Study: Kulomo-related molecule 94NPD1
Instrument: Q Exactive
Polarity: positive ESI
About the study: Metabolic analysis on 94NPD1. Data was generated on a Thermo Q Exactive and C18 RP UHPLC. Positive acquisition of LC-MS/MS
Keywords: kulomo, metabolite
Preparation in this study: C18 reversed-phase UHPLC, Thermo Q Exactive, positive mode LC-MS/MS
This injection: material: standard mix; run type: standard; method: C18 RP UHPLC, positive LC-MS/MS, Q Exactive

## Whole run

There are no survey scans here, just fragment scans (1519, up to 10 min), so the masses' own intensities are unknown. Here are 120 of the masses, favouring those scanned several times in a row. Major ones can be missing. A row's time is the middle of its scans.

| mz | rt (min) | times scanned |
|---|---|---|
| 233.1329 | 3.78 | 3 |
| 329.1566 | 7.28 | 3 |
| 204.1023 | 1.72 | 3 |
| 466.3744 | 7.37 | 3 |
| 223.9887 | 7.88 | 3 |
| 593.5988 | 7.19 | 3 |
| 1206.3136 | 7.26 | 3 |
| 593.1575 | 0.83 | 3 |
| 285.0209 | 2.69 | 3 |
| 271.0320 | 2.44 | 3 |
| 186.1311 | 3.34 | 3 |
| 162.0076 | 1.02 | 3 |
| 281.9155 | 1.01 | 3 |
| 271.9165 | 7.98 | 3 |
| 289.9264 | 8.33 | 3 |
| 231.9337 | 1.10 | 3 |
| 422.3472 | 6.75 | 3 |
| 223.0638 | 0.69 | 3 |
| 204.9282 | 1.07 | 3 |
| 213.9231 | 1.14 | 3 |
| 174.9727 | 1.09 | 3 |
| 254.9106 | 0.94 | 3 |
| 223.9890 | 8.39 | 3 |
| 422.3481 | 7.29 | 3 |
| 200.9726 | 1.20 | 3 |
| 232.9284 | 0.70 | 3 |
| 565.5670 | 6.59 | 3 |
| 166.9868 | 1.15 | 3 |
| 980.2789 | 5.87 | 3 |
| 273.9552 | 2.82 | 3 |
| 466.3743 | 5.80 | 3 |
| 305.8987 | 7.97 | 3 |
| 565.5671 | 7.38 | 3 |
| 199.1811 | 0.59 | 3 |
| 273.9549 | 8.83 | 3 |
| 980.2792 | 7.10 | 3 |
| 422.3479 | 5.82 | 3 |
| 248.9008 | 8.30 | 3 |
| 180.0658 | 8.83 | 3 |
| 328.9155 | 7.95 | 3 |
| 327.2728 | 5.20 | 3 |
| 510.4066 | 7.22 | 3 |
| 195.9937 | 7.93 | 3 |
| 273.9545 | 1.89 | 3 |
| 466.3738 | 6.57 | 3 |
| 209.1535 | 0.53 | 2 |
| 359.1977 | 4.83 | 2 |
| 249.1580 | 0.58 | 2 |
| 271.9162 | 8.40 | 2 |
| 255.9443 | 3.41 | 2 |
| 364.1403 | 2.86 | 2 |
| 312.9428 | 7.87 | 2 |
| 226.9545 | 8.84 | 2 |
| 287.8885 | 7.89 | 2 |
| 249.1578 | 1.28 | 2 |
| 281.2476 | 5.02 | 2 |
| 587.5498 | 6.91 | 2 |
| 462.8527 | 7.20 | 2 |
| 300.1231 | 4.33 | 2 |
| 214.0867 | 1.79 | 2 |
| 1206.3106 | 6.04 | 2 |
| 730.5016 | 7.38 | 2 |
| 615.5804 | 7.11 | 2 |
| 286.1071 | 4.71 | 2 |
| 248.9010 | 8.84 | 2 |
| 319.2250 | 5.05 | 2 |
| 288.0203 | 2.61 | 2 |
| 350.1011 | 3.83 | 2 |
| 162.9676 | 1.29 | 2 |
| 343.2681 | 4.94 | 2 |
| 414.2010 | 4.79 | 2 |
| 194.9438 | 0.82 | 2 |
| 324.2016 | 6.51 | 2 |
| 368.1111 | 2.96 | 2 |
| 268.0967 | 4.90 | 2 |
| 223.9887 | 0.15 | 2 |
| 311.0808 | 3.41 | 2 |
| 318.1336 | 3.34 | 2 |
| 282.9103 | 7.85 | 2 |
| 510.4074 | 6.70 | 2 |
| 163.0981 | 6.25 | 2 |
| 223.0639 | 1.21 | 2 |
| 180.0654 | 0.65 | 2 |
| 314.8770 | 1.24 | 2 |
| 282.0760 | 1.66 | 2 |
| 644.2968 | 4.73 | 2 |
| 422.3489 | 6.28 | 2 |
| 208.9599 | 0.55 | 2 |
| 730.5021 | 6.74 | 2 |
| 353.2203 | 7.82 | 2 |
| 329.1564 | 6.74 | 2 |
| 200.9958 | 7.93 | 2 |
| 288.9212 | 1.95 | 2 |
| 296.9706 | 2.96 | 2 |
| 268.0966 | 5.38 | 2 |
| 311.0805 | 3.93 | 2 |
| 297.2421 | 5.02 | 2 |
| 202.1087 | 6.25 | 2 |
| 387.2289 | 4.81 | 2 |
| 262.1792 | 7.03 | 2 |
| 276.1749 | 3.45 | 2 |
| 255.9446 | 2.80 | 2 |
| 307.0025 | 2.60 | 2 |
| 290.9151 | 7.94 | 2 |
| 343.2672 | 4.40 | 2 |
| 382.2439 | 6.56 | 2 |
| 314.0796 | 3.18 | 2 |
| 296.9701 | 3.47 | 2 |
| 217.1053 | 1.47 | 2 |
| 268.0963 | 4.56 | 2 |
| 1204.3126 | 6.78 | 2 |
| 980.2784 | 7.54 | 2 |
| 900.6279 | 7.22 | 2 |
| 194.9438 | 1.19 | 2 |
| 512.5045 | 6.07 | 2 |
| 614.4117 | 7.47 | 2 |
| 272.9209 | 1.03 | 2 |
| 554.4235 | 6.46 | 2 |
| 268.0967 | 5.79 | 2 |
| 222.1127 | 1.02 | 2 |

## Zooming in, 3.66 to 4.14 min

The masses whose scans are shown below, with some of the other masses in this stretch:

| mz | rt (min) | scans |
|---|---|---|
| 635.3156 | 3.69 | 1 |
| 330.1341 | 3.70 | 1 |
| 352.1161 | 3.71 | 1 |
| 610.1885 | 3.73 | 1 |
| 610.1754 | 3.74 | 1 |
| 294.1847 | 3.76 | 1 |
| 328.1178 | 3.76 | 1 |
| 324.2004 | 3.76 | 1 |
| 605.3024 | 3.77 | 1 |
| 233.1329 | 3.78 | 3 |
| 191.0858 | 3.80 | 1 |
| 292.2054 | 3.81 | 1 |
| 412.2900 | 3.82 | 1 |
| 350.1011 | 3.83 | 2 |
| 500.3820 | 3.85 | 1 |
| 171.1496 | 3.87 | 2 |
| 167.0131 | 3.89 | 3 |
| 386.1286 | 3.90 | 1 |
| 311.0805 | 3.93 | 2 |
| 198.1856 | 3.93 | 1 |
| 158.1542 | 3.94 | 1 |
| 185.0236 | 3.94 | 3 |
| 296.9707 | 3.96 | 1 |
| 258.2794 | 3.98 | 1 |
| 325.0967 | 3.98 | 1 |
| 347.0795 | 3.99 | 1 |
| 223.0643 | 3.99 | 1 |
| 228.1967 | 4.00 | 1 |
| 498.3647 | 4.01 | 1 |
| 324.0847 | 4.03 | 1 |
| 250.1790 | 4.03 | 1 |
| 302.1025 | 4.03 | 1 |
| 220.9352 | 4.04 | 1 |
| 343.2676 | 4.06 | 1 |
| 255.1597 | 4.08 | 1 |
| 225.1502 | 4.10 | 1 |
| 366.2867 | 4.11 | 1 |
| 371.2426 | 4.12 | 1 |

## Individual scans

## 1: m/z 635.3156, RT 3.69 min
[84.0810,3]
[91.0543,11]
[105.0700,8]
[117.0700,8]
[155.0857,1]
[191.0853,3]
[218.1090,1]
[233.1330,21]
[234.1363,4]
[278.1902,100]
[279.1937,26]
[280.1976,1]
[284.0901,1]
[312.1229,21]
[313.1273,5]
Low-mass fragments fit 117.0700 C9H9+, 105.0700 C8H9+, 91.0543 C7H7+. No formula scored well. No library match.

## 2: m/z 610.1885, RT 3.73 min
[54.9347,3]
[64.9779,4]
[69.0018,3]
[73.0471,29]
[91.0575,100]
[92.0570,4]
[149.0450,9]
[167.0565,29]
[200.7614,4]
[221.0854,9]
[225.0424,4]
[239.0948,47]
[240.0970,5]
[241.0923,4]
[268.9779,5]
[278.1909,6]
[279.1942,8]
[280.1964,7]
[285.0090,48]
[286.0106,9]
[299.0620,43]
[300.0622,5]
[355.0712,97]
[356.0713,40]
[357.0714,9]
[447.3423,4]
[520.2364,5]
Reads as siloxane background ion.

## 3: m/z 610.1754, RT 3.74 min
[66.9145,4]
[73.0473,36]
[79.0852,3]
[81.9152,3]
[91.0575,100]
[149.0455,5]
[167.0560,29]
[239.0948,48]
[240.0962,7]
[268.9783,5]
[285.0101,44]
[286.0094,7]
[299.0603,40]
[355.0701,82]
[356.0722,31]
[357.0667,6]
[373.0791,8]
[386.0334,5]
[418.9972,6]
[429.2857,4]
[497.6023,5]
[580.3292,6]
Reads as siloxane background ion.

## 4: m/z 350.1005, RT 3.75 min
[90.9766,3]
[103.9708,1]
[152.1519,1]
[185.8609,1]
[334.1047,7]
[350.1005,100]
Ion formula probably C18H17NNaO5+.

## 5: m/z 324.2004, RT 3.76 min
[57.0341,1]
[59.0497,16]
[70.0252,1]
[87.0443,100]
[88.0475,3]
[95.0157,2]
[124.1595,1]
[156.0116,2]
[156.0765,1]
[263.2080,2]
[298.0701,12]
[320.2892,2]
Low-mass fragments fit 87.0443 C4H7O2+, 59.0497 C3H7O+. Ranked ion formulas (unconfirmed): C18H30NO2S+, score 0.48; C14H30NO7+, score 0.12. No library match.

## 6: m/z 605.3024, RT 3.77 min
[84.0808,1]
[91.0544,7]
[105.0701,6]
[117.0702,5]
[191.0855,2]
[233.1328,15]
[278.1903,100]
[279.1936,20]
Low-mass fragments fit 105.0701 C8H9+, 91.0544 C7H7+. No formula scored well. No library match.

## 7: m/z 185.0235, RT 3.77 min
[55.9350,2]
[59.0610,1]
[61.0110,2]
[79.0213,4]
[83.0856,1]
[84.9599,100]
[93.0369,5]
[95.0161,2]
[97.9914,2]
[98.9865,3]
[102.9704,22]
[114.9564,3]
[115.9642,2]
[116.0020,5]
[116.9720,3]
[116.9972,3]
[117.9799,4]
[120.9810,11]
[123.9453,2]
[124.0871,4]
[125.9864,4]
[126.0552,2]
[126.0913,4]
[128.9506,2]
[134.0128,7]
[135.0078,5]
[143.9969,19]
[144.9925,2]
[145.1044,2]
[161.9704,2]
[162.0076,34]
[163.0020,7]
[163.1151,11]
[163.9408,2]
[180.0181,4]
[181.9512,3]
Probably not a sample metabolite as such: calcium adduct ion, CaC5H9N2O3+.

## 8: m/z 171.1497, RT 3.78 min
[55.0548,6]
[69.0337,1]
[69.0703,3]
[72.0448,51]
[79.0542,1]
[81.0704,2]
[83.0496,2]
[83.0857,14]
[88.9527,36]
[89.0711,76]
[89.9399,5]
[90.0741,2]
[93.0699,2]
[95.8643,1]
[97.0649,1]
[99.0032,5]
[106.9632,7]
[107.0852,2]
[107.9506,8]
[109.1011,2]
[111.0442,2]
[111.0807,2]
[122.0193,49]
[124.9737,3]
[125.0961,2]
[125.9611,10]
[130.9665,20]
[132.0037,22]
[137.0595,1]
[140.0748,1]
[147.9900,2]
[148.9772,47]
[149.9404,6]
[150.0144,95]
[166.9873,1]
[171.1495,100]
Ion formula probably C9H19N2O+. This scan alone may not settle the call. Some main peaks are unassigned, so the spectrum may be mixed.

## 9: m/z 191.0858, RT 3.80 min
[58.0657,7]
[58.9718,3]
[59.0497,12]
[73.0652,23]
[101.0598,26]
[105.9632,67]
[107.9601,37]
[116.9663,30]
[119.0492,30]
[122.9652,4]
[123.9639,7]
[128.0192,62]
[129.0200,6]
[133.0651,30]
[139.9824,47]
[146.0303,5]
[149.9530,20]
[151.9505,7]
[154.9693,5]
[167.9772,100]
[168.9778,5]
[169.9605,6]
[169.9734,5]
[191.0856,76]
Ion formula probably C15H11+. Possibly formed in the source. Some main peaks are unassigned, so the spectrum may be mixed.

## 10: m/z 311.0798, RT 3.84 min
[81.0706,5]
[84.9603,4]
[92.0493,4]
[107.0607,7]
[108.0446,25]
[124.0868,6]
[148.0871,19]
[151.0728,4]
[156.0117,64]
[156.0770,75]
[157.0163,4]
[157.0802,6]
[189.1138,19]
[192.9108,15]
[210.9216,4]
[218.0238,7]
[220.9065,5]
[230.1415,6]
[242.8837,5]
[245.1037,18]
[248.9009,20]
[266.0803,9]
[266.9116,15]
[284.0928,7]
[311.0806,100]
Assigned ions: 156.0770 C6H10N3O2+, 156.0117 C6H6NO2S+, 148.0871 C8H10N3+, 108.0446 C6H6NO+. Tentatively Sulfadimethoxine, COc1cc(NS(=O)(=O)c2ccc(N)cc2)nc(OC)n1 or a related isomer (C12H14N4O4S, [M+H]+). Likely class: Benzene and substituted derivatives.
Ranked candidates for C12H14N4O4S [M+H]+: Sulfadimethoxine, COc1cc(NS(=O)(=O)c2ccc(N)cc2)nc(OC)n1, p=0.27; sulphamoprine, COc1cc(OC)nc(NS(=O)(=O)c2ccc(N)cc2)n1, p=0.26; Sulfadoxine, COc1ncnc(NS(=O)(=O)c2ccc(N)cc2)c1OC, p=0.09; something else, p=0.38

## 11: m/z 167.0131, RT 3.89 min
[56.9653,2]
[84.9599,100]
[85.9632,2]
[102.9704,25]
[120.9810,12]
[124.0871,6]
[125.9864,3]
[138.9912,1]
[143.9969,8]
Reads as inorganic or metal-containing ion.

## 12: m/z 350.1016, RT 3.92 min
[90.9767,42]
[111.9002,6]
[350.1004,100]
Ion formula probably C18H17NNaO5+. This scan alone may not settle the call.

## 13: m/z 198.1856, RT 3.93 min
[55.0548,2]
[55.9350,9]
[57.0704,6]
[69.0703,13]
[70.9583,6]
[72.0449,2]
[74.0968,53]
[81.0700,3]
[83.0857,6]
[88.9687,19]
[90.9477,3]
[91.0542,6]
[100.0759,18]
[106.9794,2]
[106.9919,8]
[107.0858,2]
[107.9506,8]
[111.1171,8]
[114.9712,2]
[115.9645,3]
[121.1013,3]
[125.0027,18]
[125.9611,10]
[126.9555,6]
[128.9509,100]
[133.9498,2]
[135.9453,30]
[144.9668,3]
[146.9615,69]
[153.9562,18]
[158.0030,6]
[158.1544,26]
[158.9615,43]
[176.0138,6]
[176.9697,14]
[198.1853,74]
Fragments: 158.1544 C9H20NO+, 111.1171 C8H15+, 100.0759 C5H10NO+, 91.0542 C7H7+, 74.0968 C4H12N+, 69.0703 C5H9+. Likely formula C12H23NO ([M+H]+, ion C12H24NO+). Some main peaks are unassigned, so the spectrum may be mixed.

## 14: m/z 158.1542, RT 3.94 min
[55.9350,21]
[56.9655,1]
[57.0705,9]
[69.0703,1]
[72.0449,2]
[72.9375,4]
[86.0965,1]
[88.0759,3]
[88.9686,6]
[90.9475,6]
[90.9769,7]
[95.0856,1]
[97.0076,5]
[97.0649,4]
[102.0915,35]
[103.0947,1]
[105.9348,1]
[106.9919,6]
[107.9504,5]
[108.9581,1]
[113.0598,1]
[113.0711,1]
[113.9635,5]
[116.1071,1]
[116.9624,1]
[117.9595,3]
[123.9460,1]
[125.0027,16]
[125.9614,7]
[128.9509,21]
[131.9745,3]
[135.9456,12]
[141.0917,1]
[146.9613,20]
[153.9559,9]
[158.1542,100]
Precursor loses C4H8 to 102.0915. Assigned ions: 102.0915 C5H12NO+, 88.0759 C4H10NO+, 57.0705 C4H9+. Ion formula probably C9H20NO+.

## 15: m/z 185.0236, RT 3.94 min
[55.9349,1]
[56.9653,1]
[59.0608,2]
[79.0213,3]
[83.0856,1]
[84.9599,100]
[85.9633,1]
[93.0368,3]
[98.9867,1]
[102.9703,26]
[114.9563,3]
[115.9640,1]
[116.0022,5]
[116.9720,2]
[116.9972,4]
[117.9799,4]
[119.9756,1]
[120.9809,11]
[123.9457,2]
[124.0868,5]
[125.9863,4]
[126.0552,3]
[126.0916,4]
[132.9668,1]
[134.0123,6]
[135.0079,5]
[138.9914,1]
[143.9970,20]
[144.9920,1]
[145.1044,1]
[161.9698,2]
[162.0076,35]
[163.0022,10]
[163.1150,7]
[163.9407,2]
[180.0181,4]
Probably not a sample metabolite as such: calcium adduct ion, CaC5H9N2O3+.

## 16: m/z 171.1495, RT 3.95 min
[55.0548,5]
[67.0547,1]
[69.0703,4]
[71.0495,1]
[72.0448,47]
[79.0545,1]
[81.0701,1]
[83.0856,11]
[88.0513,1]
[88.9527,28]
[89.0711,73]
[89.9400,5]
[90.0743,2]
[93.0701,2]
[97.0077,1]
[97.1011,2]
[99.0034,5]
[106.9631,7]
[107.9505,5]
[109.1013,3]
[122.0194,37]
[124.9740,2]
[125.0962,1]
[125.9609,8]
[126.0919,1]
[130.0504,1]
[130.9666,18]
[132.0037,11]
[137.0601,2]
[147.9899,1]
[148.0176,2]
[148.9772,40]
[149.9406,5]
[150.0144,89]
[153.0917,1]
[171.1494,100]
Ion formula probably C9H19N2O+. This scan alone may not settle the call.

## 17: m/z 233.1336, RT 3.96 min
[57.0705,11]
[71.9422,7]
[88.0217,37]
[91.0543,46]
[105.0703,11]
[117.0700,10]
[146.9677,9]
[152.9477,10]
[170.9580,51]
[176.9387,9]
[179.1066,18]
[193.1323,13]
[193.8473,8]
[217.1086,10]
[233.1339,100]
The ion is C18H17+. This scan alone may not settle the call.

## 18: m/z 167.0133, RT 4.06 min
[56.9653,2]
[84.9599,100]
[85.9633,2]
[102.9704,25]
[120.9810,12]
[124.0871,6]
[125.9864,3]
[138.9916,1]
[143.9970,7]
Reads as inorganic or metal-containing ion.

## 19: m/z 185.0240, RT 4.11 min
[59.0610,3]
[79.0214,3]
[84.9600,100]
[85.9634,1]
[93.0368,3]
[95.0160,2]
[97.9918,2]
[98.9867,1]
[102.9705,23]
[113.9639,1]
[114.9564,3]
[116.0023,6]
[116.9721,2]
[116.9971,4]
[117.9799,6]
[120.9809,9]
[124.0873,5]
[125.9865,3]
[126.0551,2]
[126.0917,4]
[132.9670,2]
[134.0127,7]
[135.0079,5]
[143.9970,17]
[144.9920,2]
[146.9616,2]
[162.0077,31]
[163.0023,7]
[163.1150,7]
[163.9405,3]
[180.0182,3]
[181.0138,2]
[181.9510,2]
Probably not a sample metabolite as such: calcium adduct ion, CaC5H9N2O3+.

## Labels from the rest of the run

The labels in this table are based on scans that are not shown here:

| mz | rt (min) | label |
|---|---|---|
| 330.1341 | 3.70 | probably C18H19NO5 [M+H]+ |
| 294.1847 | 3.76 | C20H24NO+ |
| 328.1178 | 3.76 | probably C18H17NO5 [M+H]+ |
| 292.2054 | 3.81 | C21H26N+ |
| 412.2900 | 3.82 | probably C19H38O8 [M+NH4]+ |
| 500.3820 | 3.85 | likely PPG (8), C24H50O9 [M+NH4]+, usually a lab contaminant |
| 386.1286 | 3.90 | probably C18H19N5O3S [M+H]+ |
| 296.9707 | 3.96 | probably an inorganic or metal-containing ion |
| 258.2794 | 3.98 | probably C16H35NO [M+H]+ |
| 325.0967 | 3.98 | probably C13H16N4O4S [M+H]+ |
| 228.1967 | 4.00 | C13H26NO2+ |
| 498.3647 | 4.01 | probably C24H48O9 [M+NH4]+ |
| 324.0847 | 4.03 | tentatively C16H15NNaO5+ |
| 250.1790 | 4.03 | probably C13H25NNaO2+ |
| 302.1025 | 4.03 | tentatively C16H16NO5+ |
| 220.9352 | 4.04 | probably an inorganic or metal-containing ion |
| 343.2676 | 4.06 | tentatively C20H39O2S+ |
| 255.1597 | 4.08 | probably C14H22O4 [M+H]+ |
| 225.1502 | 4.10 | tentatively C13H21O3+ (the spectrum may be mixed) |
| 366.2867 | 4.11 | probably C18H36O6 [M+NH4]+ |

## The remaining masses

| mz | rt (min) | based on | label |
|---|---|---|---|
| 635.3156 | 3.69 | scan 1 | not assigned |
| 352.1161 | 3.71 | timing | probably [M+Na]+ of the molecule that gives 330.1341 (C18H19NO5) |
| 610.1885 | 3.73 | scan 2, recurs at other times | probably a siloxane background ion (perhaps background, or a peak's tail) |
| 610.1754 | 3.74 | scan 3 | probably a siloxane background ion |
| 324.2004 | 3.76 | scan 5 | not assigned |
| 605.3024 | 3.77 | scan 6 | not assigned |
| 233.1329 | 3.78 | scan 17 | probably C18H17+ |
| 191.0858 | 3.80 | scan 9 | tentatively C15H11+ (the spectrum may be mixed) |
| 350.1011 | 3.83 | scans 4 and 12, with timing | probably [M+Na]+ of the molecule that gives 328.1178 (C18H17NO5) |
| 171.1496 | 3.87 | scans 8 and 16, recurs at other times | tentatively C9H19N2O+ (the spectrum may be mixed) (perhaps background, or a peak's tail) |
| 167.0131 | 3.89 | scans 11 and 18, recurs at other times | probably an inorganic or metal-containing ion (perhaps background, or a peak's tail) |
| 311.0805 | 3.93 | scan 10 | tentatively Sulfadimethoxine or an isomer, C12H14N4O4S [M+H]+, often an added standard |
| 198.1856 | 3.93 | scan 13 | probably C12H23NO [M+H]+ (the spectrum may be mixed) |
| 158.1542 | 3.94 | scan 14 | tentatively C9H20NO+ |
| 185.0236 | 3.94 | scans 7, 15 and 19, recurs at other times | probably a calcium adduct ion (perhaps background, or a peak's tail) |
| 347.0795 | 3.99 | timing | probably [M+Na]+ of the molecule that gives 325.0967 (C13H16N4O4S) |
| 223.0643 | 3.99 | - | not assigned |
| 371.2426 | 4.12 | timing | probably [M+Na]+ of the molecule that gives 366.2867 (C18H36O6) |

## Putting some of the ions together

- At 3.70 min, 2 masses probably come from one molecule, C18H19NO5: 330.1341 [M+H]+ and 352.1161 [M+Na]+.
- At 3.76 min, 2 masses probably come from one molecule, C18H17NO5: 328.1178 [M+H]+ and 350.1011 [M+Na]+.
- At 3.98 min, 2 masses probably come from one molecule, C13H16N4O4S: 325.0967 [M+H]+ and 347.0795 [M+Na]+.
- At 4.11 min, 2 masses probably come from one molecule, C18H36O6: 366.2867 [M+NH4]+ and 371.2426 [M+Na]+.